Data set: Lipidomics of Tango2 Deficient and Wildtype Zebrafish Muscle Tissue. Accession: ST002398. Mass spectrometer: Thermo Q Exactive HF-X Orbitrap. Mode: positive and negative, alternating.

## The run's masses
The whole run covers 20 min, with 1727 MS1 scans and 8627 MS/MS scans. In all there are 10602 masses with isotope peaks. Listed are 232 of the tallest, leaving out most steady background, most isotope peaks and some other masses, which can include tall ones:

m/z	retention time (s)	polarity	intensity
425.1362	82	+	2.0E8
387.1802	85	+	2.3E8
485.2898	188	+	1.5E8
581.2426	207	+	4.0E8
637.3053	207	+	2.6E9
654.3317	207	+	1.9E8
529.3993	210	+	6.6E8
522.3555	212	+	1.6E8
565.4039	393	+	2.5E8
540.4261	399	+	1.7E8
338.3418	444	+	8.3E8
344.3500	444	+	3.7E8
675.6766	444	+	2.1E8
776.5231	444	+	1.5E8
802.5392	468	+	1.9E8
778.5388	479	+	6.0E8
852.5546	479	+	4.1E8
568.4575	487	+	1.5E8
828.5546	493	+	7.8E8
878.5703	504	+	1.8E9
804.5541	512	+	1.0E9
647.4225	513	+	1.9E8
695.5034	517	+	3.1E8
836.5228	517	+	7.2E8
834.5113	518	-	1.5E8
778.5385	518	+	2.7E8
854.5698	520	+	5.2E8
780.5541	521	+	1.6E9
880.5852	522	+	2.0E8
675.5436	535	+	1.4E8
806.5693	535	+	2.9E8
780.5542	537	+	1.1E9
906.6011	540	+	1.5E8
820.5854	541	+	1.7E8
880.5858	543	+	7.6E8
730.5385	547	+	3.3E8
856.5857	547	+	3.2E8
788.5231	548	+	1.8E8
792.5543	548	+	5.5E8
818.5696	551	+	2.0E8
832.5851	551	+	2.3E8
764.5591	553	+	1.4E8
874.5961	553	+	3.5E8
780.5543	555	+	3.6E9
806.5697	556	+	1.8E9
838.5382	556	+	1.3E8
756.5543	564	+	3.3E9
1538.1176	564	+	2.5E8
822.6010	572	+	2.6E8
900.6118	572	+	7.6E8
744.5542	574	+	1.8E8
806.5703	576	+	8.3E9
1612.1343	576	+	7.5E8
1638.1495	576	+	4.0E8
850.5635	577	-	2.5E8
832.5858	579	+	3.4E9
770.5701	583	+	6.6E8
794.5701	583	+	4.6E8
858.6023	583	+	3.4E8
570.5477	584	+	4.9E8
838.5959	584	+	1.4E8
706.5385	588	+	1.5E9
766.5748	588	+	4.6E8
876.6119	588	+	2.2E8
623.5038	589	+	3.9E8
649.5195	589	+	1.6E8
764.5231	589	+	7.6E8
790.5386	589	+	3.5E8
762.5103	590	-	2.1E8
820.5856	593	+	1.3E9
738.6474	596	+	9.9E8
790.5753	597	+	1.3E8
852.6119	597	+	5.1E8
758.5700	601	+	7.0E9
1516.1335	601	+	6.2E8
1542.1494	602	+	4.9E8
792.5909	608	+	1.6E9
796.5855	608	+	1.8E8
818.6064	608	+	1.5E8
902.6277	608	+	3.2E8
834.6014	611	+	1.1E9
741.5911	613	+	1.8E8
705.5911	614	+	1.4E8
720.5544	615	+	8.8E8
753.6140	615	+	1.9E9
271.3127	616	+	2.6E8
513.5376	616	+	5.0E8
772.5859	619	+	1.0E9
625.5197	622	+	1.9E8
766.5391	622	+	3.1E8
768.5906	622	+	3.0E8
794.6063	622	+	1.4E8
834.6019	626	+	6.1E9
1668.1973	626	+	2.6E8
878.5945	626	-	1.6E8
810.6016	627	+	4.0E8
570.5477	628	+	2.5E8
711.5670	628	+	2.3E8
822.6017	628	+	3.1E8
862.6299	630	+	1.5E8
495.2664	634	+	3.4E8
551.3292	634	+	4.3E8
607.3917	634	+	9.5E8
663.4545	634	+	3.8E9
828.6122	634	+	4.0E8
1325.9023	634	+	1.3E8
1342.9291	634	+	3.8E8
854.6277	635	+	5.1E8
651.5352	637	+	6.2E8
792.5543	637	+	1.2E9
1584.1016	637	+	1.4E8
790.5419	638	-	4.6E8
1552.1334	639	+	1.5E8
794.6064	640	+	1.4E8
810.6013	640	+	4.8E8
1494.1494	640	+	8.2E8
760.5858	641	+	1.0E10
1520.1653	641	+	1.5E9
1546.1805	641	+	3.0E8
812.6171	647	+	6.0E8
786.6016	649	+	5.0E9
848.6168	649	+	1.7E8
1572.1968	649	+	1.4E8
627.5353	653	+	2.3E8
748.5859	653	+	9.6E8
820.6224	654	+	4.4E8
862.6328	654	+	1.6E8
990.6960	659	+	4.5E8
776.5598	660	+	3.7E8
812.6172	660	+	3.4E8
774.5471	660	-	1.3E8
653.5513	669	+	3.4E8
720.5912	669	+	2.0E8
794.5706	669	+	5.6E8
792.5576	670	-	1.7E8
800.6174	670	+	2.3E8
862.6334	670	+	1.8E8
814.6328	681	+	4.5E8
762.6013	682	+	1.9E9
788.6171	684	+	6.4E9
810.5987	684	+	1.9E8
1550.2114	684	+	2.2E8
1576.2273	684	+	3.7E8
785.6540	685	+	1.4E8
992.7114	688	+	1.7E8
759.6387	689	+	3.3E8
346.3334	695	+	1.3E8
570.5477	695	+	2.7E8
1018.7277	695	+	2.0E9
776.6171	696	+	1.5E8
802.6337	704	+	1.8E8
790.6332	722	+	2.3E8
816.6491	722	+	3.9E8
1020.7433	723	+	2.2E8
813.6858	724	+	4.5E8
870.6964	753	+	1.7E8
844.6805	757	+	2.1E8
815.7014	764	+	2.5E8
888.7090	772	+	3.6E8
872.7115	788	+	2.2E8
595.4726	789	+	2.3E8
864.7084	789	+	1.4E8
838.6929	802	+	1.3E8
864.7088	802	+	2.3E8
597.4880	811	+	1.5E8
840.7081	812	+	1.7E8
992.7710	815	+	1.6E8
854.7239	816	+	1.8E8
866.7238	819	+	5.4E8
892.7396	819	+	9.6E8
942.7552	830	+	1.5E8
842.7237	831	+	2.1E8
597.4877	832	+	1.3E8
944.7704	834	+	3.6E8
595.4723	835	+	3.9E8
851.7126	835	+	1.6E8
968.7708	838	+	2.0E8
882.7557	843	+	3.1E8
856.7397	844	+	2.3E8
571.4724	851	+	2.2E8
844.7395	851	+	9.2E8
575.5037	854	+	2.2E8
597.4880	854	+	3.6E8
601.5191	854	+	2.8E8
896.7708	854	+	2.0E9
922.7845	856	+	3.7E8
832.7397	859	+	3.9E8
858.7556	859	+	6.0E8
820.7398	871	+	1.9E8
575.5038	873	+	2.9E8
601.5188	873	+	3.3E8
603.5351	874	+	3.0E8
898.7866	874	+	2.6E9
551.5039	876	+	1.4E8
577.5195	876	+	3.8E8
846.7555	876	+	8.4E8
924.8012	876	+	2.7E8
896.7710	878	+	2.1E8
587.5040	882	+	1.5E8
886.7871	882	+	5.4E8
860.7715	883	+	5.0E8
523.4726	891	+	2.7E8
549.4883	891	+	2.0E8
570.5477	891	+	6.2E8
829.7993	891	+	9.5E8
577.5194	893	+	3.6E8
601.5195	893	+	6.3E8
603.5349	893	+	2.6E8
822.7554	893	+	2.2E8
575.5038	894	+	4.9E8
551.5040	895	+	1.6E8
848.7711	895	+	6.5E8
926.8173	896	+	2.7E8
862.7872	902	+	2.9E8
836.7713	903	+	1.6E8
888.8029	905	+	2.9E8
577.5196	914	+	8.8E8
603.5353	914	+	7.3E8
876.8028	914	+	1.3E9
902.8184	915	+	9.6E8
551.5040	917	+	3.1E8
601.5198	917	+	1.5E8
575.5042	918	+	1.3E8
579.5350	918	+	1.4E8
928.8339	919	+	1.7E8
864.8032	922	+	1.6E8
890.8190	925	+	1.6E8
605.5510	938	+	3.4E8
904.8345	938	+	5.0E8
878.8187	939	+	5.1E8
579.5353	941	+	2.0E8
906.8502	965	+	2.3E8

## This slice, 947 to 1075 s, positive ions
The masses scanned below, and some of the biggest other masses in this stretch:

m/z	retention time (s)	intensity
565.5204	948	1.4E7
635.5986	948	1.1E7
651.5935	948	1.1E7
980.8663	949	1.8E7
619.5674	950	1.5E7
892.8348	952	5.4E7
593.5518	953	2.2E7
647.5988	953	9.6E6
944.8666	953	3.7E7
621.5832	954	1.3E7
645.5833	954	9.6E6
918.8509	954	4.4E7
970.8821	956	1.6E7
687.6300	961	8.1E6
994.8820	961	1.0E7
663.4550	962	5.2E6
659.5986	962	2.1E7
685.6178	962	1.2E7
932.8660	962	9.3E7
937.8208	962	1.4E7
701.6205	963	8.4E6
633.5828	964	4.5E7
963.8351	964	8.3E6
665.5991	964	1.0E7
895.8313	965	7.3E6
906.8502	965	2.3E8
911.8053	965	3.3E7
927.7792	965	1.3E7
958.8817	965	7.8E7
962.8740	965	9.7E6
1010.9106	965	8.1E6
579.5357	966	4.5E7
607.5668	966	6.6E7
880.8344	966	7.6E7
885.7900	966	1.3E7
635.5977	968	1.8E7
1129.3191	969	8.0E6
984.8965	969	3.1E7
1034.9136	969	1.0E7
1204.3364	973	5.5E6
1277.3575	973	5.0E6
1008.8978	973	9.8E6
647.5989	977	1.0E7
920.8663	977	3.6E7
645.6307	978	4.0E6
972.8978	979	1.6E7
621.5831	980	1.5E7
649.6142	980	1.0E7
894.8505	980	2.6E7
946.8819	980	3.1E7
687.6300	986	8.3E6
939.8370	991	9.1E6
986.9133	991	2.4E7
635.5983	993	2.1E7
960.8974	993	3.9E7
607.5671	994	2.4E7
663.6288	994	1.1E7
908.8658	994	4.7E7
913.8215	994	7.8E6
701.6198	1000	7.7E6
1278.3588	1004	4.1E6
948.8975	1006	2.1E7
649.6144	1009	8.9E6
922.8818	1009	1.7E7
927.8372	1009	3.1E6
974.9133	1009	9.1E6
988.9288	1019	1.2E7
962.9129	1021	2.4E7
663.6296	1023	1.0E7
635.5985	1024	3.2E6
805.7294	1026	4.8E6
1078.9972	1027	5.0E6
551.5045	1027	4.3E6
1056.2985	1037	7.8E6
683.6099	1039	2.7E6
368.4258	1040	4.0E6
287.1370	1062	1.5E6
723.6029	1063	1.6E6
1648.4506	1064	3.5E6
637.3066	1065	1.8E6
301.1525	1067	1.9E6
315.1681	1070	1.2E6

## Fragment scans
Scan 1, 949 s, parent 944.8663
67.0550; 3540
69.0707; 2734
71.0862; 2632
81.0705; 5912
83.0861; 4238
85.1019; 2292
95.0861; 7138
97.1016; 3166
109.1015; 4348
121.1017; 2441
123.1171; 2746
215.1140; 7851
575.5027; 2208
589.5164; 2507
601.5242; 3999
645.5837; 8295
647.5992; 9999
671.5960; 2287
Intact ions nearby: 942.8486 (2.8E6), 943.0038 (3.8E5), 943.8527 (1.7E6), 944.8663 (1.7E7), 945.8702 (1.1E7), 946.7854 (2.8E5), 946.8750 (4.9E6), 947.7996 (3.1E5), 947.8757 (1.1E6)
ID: [M+NH4]+ of TG 57:3, C60H110O6 (rule-based lipid annotation). Only the total of carbons and double bonds is known.
Peak assignments: m/z 67.0550 C5H7+; m/z 69.0707 C5H9+; m/z 71.0862 C5H11+; m/z 81.0705 C6H9+; m/z 83.0861 C6H11+; m/z 85.1019 C6H13+; m/z 95.0861 C7H11+; m/z 97.1016 C7H13+; m/z 109.1015 C8H13+; m/z 121.1017 C9H13+; m/z 123.1171 C9H15+; m/z 575.5027 C37H67O4+; m/z 601.5242 C39H69O4+; m/z 645.5837 C42H77O4+; m/z 647.5992 C42H79O4+

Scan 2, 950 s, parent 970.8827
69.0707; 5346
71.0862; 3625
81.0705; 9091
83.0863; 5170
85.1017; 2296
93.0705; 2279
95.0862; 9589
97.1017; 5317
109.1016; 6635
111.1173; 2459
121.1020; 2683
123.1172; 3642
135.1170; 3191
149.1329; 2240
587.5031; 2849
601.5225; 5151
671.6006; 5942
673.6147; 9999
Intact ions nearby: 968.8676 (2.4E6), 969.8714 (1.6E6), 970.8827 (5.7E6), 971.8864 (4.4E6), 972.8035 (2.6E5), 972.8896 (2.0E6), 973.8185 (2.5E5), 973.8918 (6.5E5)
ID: Level 3: TG 59:4 | C62H112O6 | [M+NH4]+. Only the total of carbons and double bonds is known.
Peak assignments: m/z 69.0707 C5H9+; m/z 71.0862 C5H11+; m/z 81.0705 C6H9+; m/z 83.0863 C6H11+; m/z 85.1017 C6H13+; m/z 93.0705 C7H9+; m/z 95.0862 C7H11+; m/z 97.1017 C7H13+; m/z 109.1016 C8H13+; m/z 111.1173 C8H15+; m/z 121.1020 C9H13+; m/z 123.1172 C9H15+; m/z 135.1170 C10H15+; m/z 149.1329 C11H17+; m/z 587.5031 C38H67O4+; m/z 601.5225 C39H69O4+; m/z 671.6006 C44H79O4+; m/z 673.6147 C44H81O4+

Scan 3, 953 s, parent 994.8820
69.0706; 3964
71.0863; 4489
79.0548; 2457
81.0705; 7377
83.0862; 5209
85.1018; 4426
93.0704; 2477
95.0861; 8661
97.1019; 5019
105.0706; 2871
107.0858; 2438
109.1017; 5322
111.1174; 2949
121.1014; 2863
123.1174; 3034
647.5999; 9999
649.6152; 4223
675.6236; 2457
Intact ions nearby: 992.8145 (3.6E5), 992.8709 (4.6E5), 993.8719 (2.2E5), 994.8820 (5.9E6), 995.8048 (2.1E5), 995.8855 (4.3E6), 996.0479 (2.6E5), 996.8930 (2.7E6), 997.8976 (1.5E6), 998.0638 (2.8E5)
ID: C64H116NO6+; most likely C64H112O6 as [M+NH4]+. No structure assigned. Likely class: Glycerolipids.
Peak assignments: m/z 69.0706 C5H9+; m/z 71.0863 C5H11+; m/z 79.0548 C6H7+; m/z 81.0705 C6H9+; m/z 83.0862 C6H11+; m/z 85.1018 C6H13+; m/z 93.0704 C7H9+; m/z 95.0861 C7H11+; m/z 97.1019 C7H13+; m/z 105.0706 C8H9+; m/z 107.0858 C8H11+; m/z 109.1017 C8H13+; m/z 111.1174 C8H15+; m/z 121.1014 C9H13+; m/z 123.1174 C9H15+; m/z 647.5999 C42H79O4+; m/z 649.6152 C42H81O4+

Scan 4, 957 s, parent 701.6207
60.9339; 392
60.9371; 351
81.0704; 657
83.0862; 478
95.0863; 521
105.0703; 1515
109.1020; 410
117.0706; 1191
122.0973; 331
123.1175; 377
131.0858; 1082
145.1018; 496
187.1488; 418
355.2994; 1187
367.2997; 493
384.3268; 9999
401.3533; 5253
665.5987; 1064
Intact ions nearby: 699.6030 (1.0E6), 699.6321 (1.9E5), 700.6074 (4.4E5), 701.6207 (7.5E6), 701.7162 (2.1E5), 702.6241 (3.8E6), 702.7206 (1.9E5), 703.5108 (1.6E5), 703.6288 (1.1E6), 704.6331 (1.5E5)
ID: Ion formula probably C44H81N2O4+. Likely class: Fatty Acyls.
Peak assignments: m/z 81.0704 C6H9+; m/z 83.0862 C6H11+; m/z 95.0863 C7H11+; m/z 105.0703 C8H9+; m/z 109.1020 C8H13+; m/z 117.0706 C9H9+; m/z 131.0858 C10H11+; m/z 145.1018 C11H13+; m/z 187.1488 C14H19+; m/z 355.2994 C25H39O+; m/z 367.2997 C26H39O+; m/z 384.3268 C26H42NO+; m/z 401.3533 C26H45N2O+; m/z 665.5987 C44H77N2O2+
Structure candidates for C44H80N2O4 [M+H]+, most likely first: CCCCCCC(O)CCCCCCCCCCC(=O)NCc1cccc(CNC(=O)CCCCCCCCCCC(O)CCCCCC)c1 33%; none of these 67%

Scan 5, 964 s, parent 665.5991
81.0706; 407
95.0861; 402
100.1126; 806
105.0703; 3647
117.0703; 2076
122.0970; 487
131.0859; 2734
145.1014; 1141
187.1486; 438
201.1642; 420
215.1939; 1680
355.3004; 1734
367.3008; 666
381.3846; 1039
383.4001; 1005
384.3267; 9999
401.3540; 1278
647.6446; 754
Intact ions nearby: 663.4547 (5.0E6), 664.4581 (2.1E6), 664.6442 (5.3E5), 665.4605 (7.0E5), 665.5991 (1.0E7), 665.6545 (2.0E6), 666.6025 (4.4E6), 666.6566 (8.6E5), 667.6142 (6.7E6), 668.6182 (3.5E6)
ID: Ion formula probably C44H77N2O2+.
Peak assignments: m/z 81.0706 C6H9+; m/z 95.0861 C7H11+; m/z 100.1126 C6H14N+; m/z 105.0703 C8H9+; m/z 117.0703 C9H9+; m/z 122.0970 C8H12N+; m/z 131.0859 C10H11+; m/z 145.1014 C11H13+; m/z 187.1486 C14H19+; m/z 201.1642 C15H21+; m/z 355.3004 C25H39O+; m/z 367.3008 C26H39O+; m/z 381.3846 C24H49N2O+; m/z 383.4001 C24H51N2O+; m/z 384.3267 C26H42NO+; m/z 401.3540 C26H45N2O+
Structure candidates for C44H76N2O2 [M+H]+, most likely first: CCCCCCCCC=CCCCCCCCC(=O)NCc1cccc(CNC(=O)CCCCCCCC=CCCCCCCCC)c1 8%; CCCCCCCCC=CCCCCCCCC(=O)NCc1ccc(CNC(=O)CCCCCCCC=CCCCCCCCC)cc1 5%; none of these 87%

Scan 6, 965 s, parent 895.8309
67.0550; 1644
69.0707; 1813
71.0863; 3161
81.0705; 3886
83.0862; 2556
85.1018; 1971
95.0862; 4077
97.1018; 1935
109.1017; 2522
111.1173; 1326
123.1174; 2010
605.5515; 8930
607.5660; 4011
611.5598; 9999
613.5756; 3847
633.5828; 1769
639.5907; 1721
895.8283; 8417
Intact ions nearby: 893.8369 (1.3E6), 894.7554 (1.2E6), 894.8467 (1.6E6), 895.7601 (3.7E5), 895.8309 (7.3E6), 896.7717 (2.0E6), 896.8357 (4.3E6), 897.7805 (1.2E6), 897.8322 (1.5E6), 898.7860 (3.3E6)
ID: Fragments with one fitting formula: 123.1174 C9H15+, 111.1173 C8H15+, 109.1017 C8H13+, 97.1018 C7H13+, 95.0862 C7H11+, 85.1018 C6H13+, 83.0862 C6H11+, 81.0705 C6H9+, 71.0863 C5H11+, 69.0707 C5H9+, 67.0550 C5H7+.

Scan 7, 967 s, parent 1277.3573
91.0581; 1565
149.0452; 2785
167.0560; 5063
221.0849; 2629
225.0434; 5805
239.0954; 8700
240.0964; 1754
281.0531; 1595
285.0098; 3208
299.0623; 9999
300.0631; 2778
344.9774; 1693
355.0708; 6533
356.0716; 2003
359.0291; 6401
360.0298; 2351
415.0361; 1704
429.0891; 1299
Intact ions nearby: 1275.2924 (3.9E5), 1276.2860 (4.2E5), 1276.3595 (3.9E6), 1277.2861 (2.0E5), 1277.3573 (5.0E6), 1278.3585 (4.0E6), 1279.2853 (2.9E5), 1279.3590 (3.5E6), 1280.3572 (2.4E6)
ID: Not annotated.

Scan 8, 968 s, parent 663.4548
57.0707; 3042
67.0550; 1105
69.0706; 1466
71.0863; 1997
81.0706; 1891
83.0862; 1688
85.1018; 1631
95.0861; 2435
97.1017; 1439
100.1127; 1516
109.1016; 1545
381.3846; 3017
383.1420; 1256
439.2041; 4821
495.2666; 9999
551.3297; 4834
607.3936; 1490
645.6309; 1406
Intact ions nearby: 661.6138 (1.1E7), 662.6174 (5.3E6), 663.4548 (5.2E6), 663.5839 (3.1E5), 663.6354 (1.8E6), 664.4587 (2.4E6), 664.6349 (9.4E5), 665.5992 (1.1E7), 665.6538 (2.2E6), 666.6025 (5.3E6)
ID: Ion formula probably C42H64O4P+. The call may need more than this one scan.
Peak assignments: m/z 57.0707 C4H9+; m/z 67.0550 C5H7+; m/z 69.0706 C5H9+; m/z 71.0863 C5H11+; m/z 81.0706 C6H9+; m/z 83.0862 C6H11+; m/z 85.1018 C6H13+; m/z 95.0861 C7H11+; m/z 97.1017 C7H13+; m/z 109.1016 C8H13+; m/z 383.1420 C22H24O4P+; m/z 439.2041 C26H32O4P+; m/z 495.2666 C30H40O4P+; m/z 551.3297 C34H48O4P+; m/z 607.3936 C38H56O4P+

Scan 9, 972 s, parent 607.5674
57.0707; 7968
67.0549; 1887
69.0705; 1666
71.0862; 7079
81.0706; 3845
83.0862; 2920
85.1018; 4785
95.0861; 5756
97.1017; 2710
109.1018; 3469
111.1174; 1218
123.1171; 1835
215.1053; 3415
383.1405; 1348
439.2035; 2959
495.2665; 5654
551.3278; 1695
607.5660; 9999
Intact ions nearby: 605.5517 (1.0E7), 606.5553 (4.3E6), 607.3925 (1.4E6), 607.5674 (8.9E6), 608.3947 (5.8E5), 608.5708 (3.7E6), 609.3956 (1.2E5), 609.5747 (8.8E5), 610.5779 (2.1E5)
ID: C39H75O4+; most likely C39H76O5 as [M+H-H2O]+. No structure assigned. Likely class: Glycerolipids.
Peak assignments: m/z 57.0707 C4H9+; m/z 67.0549 C5H7+; m/z 69.0705 C5H9+; m/z 71.0862 C5H11+; m/z 81.0706 C6H9+; m/z 83.0862 C6H11+; m/z 85.1018 C6H13+; m/z 95.0861 C7H11+; m/z 97.1017 C7H13+; m/z 109.1018 C8H13+; m/z 111.1174 C8H15+; m/z 123.1171 C9H15+; m/z 607.5660 C39H75O4+ precursor

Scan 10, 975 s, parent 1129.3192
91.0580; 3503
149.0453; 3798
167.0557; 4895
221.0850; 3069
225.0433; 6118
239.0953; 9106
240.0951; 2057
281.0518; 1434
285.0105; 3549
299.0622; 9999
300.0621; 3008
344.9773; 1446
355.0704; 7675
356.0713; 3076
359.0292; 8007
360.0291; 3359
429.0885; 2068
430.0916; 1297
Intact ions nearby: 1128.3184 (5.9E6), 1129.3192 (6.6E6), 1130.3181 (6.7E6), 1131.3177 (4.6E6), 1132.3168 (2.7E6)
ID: Not annotated.

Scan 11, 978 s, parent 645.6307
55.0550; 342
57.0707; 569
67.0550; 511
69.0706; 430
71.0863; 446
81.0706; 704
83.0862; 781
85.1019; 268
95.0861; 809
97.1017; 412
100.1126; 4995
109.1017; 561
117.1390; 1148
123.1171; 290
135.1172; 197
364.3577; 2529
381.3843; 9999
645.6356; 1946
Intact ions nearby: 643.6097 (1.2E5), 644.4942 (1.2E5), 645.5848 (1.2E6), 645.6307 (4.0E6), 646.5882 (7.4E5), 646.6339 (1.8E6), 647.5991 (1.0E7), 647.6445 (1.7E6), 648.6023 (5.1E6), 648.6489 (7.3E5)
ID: Tentatively N-[6-[[(Z)-octadec-9-enoyl]amino]hexyl]octadec-9-enamide, CCCCCCCCC=CCCCCCCCC(=O)NCCCCCCNC(=O)CCCCCCCC=CCCCCCCCC or a related isomer (C42H80N2O2, [M+H]+).
Peak assignments: m/z 57.0707 C4H9+; m/z 67.0550 C5H7+; m/z 69.0706 C5H9+; m/z 71.0863 C5H11+; m/z 81.0706 C6H9+; m/z 83.0862 C6H11+; m/z 95.0861 C7H11+; m/z 97.1017 C7H13+; m/z 100.1126 C6H14N+; m/z 109.1017 C8H13+; m/z 117.1390 C6H17N2+; m/z 364.3577 C24H46NO+; m/z 381.3843 C24H49N2O+; m/z 645.6356 C42H81N2O2+ precursor
Structure candidates for C42H80N2O2 [M+H]+, most likely first: N-[6-[[(Z)-octadec-9-enoyl]amino]hexyl]octadec-9-enamide, CCCCCCCCC=CCCCCCCCC(=O)NCCCCCCNC(=O)CCCCCCCC=CCCCCCCCC 43%; none of these 57%

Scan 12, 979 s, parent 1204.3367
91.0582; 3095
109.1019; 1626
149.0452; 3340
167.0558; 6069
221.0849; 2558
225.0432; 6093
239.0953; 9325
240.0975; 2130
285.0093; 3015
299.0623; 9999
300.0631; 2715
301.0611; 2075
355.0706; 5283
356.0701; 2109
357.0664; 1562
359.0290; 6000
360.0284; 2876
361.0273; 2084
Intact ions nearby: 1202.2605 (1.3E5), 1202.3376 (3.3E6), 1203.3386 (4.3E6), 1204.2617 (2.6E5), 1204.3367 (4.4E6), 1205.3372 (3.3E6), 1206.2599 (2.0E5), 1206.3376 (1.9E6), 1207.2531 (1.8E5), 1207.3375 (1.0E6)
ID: Fragments with one fitting formula: 109.1019 C8H13+.

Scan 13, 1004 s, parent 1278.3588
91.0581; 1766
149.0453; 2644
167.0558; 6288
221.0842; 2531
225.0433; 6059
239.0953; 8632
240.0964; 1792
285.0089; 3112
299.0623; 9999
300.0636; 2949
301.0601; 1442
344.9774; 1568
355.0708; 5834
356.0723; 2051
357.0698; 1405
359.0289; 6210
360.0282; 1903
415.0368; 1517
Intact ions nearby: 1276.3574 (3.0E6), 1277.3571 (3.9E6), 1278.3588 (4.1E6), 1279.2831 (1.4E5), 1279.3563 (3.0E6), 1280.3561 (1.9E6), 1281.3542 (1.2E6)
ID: Unknown.

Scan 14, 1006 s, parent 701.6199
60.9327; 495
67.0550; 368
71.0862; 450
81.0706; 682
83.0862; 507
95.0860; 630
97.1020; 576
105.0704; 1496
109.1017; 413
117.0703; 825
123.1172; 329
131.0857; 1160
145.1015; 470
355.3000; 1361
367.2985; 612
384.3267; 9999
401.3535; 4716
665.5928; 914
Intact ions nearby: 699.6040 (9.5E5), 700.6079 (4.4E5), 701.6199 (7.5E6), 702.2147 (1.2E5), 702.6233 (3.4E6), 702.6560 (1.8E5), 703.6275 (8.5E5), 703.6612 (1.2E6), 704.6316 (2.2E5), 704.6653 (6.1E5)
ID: Ion formula probably C44H81N2O4+. Likely class: Fatty Acyls.
Peak assignments: m/z 71.0862 C5H11+; m/z 81.0706 C6H9+; m/z 83.0862 C6H11+; m/z 95.0860 C7H11+; m/z 97.1020 C7H13+; m/z 105.0704 C8H9+; m/z 109.1017 C8H13+; m/z 117.0703 C9H9+; m/z 131.0857 C10H11+; m/z 145.1015 C11H13+; m/z 355.3000 C25H39O+; m/z 367.2985 C21H39N2O3+; m/z 384.3267 C26H42NO+; m/z 401.3535 C26H45N2O+
Structure candidates for C44H80N2O4 [M+H]+, most likely first: CCCCCCC(O)CCCCCCCCCCC(=O)NCc1cccc(CNC(=O)CCCCCCCCCCC(O)CCCCCC)c1 32%; none of these 68%

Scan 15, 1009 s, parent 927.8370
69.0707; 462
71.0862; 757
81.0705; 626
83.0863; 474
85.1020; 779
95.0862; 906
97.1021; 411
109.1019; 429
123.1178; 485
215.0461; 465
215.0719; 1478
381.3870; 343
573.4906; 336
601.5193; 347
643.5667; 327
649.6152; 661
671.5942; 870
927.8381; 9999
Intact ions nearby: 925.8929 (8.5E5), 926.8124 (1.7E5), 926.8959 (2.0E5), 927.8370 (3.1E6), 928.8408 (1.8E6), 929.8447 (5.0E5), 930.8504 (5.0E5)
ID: Ion formula C58H112NaO6+; adduct and structure open. Likely class: Glycerolipids. This ion alone may not settle the call.
Peak assignments: m/z 69.0707 C5H9+; m/z 71.0862 C5H11+; m/z 81.0705 C6H9+; m/z 83.0863 C6H11+; m/z 85.1020 C6H13+; m/z 95.0862 C7H11+; m/z 97.1021 C7H13+; m/z 109.1019 C8H13+; m/z 123.1178 C9H15+; m/z 573.4906 C35H66NaO4+; m/z 601.5193 C37H70NaO4+; m/z 643.5667 C40H76NaO4+; m/z 671.5942 C42H80NaO4+; m/z 927.8381 C58H112NaO6+ precursor

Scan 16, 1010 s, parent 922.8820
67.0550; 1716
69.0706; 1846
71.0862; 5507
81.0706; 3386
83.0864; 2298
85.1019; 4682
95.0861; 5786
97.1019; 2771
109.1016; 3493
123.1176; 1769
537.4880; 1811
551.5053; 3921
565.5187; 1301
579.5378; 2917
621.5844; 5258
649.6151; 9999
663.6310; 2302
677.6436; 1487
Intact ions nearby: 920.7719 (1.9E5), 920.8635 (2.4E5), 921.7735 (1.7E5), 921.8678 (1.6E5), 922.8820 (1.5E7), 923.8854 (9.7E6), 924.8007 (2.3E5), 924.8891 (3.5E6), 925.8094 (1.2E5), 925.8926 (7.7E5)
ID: triacylglycerol; TG 55:0; C58H112O6; [M+NH4]+.
Peak assignments: m/z 67.0550 C5H7+; m/z 69.0706 C5H9+; m/z 71.0862 C5H11+; m/z 81.0706 C6H9+; m/z 83.0864 C6H11+; m/z 85.1019 C6H13+; m/z 95.0861 C7H11+; m/z 97.1019 C7H13+; m/z 109.1016 C8H13+; m/z 123.1176 C9H15+; m/z 537.4880 C34H65O4+; m/z 551.5053 C35H67O4+; m/z 565.5187 C36H69O4+; m/z 579.5378 C37H71O4+; m/z 621.5844 C40H77O4+; m/z 649.6151 C42H81O4+; m/z 663.6310 C43H83O4+; m/z 677.6436 C44H85O4+

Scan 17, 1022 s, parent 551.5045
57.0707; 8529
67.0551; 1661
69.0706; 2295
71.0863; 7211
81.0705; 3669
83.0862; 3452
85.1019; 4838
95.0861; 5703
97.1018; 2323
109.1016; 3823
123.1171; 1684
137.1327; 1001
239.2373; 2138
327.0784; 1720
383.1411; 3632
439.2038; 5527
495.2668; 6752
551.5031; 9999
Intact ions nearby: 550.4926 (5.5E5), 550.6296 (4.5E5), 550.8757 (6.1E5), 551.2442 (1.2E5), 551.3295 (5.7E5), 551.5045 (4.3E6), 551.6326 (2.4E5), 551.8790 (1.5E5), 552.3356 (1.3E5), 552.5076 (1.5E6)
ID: Ion formula C35H67O4+; adduct and structure open. Likely class: Glycerolipids. This scan alone may not settle the call.
Peak assignments: m/z 57.0707 C4H9+; m/z 67.0551 C5H7+; m/z 69.0706 C5H9+; m/z 71.0863 C5H11+; m/z 81.0705 C6H9+; m/z 83.0862 C6H11+; m/z 85.1019 C6H13+; m/z 95.0861 C7H11+; m/z 97.1018 C7H13+; m/z 109.1016 C8H13+; m/z 123.1171 C9H15+; m/z 137.1327 C10H17+; m/z 239.2373 C16H31O+; m/z 551.5031 C35H67O4+ precursor

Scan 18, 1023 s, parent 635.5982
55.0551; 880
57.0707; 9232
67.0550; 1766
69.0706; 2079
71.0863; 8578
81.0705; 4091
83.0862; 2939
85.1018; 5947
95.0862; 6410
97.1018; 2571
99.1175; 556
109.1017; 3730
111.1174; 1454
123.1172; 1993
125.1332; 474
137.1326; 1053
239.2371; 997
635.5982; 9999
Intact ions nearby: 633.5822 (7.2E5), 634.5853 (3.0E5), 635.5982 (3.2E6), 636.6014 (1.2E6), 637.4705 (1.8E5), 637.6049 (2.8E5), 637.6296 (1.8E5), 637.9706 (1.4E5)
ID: Ion formula probably C41H79O4+. Likely class: Glycerolipids.
Peak assignments: m/z 55.0551 C4H7+; m/z 57.0707 C4H9+; m/z 67.0550 C5H7+; m/z 69.0706 C5H9+; m/z 71.0863 C5H11+; m/z 81.0705 C6H9+; m/z 83.0862 C6H11+; m/z 85.1018 C6H13+; m/z 95.0862 C7H11+; m/z 97.1018 C7H13+; m/z 99.1175 C7H15+; m/z 109.1017 C8H13+; m/z 111.1174 C8H15+; m/z 123.1172 C9H15+; m/z 125.1332 C9H17+; m/z 137.1326 C10H17+; m/z 239.2371 C16H31O+; m/z 635.5982 C41H79O4+ precursor

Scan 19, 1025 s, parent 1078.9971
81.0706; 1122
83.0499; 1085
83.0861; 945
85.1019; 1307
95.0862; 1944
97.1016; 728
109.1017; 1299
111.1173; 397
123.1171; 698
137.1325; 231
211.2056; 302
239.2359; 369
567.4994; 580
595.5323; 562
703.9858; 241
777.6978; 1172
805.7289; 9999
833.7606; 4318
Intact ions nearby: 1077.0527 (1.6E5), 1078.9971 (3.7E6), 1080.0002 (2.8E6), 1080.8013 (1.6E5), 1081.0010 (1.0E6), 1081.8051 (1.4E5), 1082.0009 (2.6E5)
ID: Fragments with one fitting formula: 123.1171 C9H15+, 109.1017 C8H13+, 97.1016 C7H13+, 95.0862 C7H11+, 85.1019 C6H13+, 83.0861 C6H11+, 83.0499 C5H7O+, 81.0706 C6H9+.

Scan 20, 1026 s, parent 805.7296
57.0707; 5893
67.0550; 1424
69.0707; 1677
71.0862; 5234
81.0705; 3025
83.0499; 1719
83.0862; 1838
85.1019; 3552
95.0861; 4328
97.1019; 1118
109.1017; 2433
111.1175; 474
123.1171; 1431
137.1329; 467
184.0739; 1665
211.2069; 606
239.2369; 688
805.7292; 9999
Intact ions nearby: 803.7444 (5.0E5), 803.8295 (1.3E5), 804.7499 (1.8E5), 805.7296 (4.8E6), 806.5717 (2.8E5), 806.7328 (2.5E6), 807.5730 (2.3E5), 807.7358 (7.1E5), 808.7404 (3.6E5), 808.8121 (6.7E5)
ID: Ion formula probably C51H97O6+.
Peak assignments: m/z 57.0707 C4H9+; m/z 67.0550 C5H7+; m/z 69.0707 C5H9+; m/z 71.0862 C5H11+; m/z 81.0705 C6H9+; m/z 83.0499 C5H7O+; m/z 83.0862 C6H11+; m/z 85.1019 C6H13+; m/z 95.0861 C7H11+; m/z 97.1019 C7H13+; m/z 109.1017 C8H13+; m/z 111.1175 C8H15+; m/z 123.1171 C9H15+; m/z 137.1329 C10H17+; m/z 211.2069 C14H27O+; m/z 239.2369 C16H31O+; m/z 805.7292 C51H97O6+ precursor

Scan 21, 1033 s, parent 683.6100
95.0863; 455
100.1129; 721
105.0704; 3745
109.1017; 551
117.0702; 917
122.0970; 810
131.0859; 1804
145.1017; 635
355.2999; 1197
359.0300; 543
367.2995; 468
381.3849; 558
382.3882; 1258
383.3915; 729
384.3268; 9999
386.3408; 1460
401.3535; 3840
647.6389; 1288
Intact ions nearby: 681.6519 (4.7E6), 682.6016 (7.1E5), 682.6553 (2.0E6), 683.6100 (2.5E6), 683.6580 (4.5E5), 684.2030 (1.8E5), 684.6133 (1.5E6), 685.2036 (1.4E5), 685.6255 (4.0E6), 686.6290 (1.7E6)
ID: Ranked ion formulas (unconfirmed): C44H79N2O3+ 0.76. The first would be C44H78N2O3 as [M+H]+. If C44H79N2O3+: peaks explained: 401.3535 C26H45N2O+, 384.3268 C26H42NO+, 383.3915 C25H51O2+, 381.3849 C24H49N2O+, 367.2995 C26H39O+, 355.2999 C25H39O+, 145.1017 C11H13+, 131.0859 C10H11+, 122.0970 C8H12N+, 117.0702 C9H9+, 109.1017 C8H13+, 105.0704 C8H9+, 100.1129 C6H14N+, 95.0863 C7H11+.

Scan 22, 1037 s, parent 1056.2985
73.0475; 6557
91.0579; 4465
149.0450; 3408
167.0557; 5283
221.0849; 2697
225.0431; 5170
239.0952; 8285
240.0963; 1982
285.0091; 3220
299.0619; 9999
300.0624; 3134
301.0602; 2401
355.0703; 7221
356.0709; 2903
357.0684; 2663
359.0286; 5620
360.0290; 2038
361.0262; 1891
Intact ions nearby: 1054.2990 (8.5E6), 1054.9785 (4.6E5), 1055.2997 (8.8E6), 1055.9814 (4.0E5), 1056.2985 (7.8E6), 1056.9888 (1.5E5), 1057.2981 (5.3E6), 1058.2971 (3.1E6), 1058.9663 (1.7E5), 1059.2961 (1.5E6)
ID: Reads as siloxane background ion.

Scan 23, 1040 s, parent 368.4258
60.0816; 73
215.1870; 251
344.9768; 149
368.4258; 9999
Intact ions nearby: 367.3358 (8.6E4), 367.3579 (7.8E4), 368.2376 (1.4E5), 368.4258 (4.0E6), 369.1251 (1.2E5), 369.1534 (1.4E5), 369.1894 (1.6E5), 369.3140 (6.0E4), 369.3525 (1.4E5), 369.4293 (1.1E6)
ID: Ion formula probably C25H54N+. This scan alone may not settle the call.

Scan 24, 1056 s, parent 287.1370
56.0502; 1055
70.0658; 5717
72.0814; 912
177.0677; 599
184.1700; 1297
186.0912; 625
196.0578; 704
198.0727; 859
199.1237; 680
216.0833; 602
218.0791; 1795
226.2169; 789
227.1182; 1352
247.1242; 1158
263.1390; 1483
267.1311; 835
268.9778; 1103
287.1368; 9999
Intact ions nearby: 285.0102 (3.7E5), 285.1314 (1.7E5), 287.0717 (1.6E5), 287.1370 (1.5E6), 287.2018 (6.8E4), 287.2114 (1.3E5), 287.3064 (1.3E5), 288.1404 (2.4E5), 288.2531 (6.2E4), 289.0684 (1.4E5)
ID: Precursor loses HF to 267.1311. Fragments with one fitting formula: 72.0814 C4H10N+, 70.0658 C4H8N+, 56.0502 C3H6N+.

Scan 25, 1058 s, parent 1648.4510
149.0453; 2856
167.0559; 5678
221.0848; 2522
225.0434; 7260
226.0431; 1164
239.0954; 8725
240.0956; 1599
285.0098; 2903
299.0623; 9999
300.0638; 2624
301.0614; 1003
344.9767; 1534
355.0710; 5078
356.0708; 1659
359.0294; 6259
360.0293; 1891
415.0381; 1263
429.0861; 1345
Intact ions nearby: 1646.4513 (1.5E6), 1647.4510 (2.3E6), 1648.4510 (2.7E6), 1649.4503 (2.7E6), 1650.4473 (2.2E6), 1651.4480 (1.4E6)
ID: Reads as siloxane background ion.

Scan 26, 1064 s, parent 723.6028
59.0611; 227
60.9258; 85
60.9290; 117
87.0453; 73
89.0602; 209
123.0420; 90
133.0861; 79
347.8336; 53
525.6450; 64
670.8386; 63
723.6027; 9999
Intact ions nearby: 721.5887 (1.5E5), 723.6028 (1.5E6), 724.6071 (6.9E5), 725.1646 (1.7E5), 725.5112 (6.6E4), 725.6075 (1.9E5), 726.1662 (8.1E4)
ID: Fragments with one fitting formula: 89.0602 C4H9O2+, 87.0453 C4H7O2+, 59.0611 C2H7N2+.

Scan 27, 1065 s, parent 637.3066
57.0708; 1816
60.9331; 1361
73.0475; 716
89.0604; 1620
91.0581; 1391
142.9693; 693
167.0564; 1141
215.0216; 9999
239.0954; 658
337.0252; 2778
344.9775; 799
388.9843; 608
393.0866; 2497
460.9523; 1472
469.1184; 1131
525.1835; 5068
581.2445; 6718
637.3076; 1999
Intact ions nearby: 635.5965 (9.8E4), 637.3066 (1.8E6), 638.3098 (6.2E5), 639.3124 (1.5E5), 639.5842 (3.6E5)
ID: Precursor loses C4H8 to 581.2445. Fragments with one fitting formula: 89.0604 C4H9O2+, 57.0708 C4H9+.

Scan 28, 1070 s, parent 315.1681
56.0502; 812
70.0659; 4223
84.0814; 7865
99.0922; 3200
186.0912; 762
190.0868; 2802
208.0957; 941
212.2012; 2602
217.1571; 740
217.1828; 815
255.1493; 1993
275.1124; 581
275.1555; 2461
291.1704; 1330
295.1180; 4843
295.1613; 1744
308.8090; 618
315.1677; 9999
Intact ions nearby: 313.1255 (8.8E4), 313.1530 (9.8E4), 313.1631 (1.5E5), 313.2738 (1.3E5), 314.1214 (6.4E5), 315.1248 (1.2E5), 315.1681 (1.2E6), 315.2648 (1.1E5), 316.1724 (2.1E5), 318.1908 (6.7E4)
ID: Fragments with one fitting formula: 99.0922 C5H11N2+, 84.0814 C5H10N+, 70.0659 C4H8N+, 56.0502 C3H6N+.

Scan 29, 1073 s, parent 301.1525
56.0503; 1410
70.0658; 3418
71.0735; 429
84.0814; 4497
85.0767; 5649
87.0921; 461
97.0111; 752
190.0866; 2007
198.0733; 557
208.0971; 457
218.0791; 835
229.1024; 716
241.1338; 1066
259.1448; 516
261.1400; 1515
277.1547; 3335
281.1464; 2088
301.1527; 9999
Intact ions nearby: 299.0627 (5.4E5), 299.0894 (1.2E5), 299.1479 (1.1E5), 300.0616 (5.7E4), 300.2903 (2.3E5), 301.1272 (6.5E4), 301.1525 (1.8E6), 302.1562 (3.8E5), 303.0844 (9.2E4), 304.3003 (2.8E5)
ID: Precursor loses HF to 281.1464. Fragments with one fitting formula: 87.0921 C4H11N2+, 85.0767 C4H9N2+, 84.0814 C5H10N+, 70.0658 C4H8N+, 56.0503 C3H6N+.

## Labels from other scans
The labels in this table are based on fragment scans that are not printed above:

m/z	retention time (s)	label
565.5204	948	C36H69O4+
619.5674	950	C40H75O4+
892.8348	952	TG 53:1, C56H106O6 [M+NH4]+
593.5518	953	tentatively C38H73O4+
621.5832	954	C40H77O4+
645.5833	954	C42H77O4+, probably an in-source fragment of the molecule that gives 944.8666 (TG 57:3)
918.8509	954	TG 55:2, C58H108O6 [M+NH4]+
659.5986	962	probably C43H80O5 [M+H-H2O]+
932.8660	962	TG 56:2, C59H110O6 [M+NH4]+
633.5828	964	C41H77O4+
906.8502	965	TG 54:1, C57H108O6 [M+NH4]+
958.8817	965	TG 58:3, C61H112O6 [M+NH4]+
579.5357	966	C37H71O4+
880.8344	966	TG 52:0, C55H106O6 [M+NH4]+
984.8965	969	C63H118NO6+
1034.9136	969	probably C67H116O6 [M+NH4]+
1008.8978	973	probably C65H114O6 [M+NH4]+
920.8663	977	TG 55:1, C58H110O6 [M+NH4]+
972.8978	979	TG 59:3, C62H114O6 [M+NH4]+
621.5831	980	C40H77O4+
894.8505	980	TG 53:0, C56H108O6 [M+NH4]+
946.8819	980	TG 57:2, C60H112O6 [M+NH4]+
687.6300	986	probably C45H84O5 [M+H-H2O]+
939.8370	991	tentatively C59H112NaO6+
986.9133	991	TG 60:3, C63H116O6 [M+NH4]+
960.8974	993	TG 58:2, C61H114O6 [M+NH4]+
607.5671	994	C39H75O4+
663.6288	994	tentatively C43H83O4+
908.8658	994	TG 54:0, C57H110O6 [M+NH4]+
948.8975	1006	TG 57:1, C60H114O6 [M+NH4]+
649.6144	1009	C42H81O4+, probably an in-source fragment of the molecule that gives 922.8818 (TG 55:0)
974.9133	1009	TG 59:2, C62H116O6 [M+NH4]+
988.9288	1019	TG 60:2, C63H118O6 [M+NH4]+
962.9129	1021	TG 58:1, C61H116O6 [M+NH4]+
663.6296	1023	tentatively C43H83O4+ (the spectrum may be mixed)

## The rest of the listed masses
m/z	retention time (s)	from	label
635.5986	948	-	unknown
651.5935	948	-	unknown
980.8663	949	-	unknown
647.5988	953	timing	probably an in-source fragment of the molecule that gives 944.8666 (TG 57:3)
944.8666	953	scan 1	TG 57:3, C60H110O6 [M+NH4]+
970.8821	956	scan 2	TG 59:4, C62H112O6 [M+NH4]+
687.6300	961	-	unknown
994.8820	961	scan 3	probably C64H112O6 [M+NH4]+
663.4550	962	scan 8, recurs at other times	tentatively C42H64O4P+ (perhaps background, or a peak's tail)
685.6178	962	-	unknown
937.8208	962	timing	probably [M+Na]+ of the molecule that gives 932.8660 (TG 56:2)
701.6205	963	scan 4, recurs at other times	tentatively C44H81N2O4+ (perhaps background, or a peak's tail)
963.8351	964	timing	probably [M+Na]+ of the molecule that gives 958.8817 (TG 58:3)
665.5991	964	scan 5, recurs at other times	tentatively C44H77N2O2+ (perhaps background, or a peak's tail)
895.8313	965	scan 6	unknown
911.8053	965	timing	probably [M+Na]+ of the molecule that gives 906.8502 (TG 54:1)
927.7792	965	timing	probably [M+K]+ of the molecule that gives 906.8502 (TG 54:1)
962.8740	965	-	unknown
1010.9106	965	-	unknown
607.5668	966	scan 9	probably C39H76O5 [M+H-H2O]+
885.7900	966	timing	probably [M+Na]+ of the molecule that gives 880.8344 (TG 52:0)
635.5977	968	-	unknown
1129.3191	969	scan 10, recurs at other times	unknown (perhaps background, or a peak's tail)
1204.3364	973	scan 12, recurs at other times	unknown (perhaps background, or a peak's tail)
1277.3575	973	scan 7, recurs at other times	unknown (perhaps background, or a peak's tail)
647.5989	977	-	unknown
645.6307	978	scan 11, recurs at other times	tentatively N-[6-[[(Z)-octadec-9-enoyl]amino]hexyl]octadec-9-enamide or an isomer, C42H80N2O2 [M+H]+, usually a lab contaminant (perhaps background, or a peak's tail)
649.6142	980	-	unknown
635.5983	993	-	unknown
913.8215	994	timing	probably [M+Na]+ of the molecule that gives 908.8658 (TG 54:0)
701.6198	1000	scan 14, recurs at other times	tentatively C44H81N2O4+ (perhaps background, or a peak's tail)
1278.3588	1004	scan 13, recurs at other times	unknown (perhaps background, or a peak's tail)
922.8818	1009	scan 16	TG 55:0, C58H112O6 [M+NH4]+
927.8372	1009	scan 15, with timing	probably [M+Na]+ of the molecule that gives 922.8818 (TG 55:0)
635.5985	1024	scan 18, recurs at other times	tentatively C41H79O4+ (perhaps background, or a peak's tail)
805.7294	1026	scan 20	tentatively C51H97O6+
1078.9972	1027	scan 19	unknown
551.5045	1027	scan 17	probably C35H67O4+
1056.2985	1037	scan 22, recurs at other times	probably a siloxane background ion (perhaps background, or a peak's tail)
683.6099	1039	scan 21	unknown
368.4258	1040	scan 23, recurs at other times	tentatively C25H54N+ (perhaps background, or a peak's tail)
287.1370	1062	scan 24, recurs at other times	unknown (perhaps background, or a peak's tail)
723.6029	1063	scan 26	unknown
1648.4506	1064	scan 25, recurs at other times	probably a siloxane background ion (perhaps background, or a peak's tail)
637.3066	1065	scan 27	unknown
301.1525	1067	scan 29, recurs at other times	unknown (perhaps background, or a peak's tail)
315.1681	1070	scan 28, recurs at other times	unknown (perhaps background, or a peak's tail)

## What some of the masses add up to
- At 953 s, 3 masses probably come from one molecule, TG 57:3 (C60H110O6): 944.8666 [M+NH4]+, 645.5833 fragment and 647.5988 fragment.
- At 962 s, 2 masses probably come from one molecule, TG 56:2 (C59H110O6): 932.8660 [M+NH4]+ and 937.8208 [M+Na]+.
- At 965 s, 3 masses probably come from one molecule, TG 54:1 (C57H108O6): 906.8502 [M+NH4]+, 911.8053 [M+Na]+ and 927.7792 [M+K]+.
- At 965 s, 2 masses probably come from one molecule, TG 58:3 (C61H112O6): 958.8817 [M+NH4]+ and 963.8351 [M+Na]+.
- At 966 s, 2 masses probably come from one molecule, TG 52:0 (C55H106O6): 880.8344 [M+NH4]+ and 885.7900 [M+Na]+.
- At 994 s, 2 masses probably come from one molecule, TG 54:0 (C57H110O6): 908.8658 [M+NH4]+ and 913.8215 [M+Na]+.
- At 1009 s, 3 masses probably come from one molecule, TG 55:0 (C58H112O6): 922.8818 [M+NH4]+, 927.8372 [M+Na]+ and 649.6144 fragment.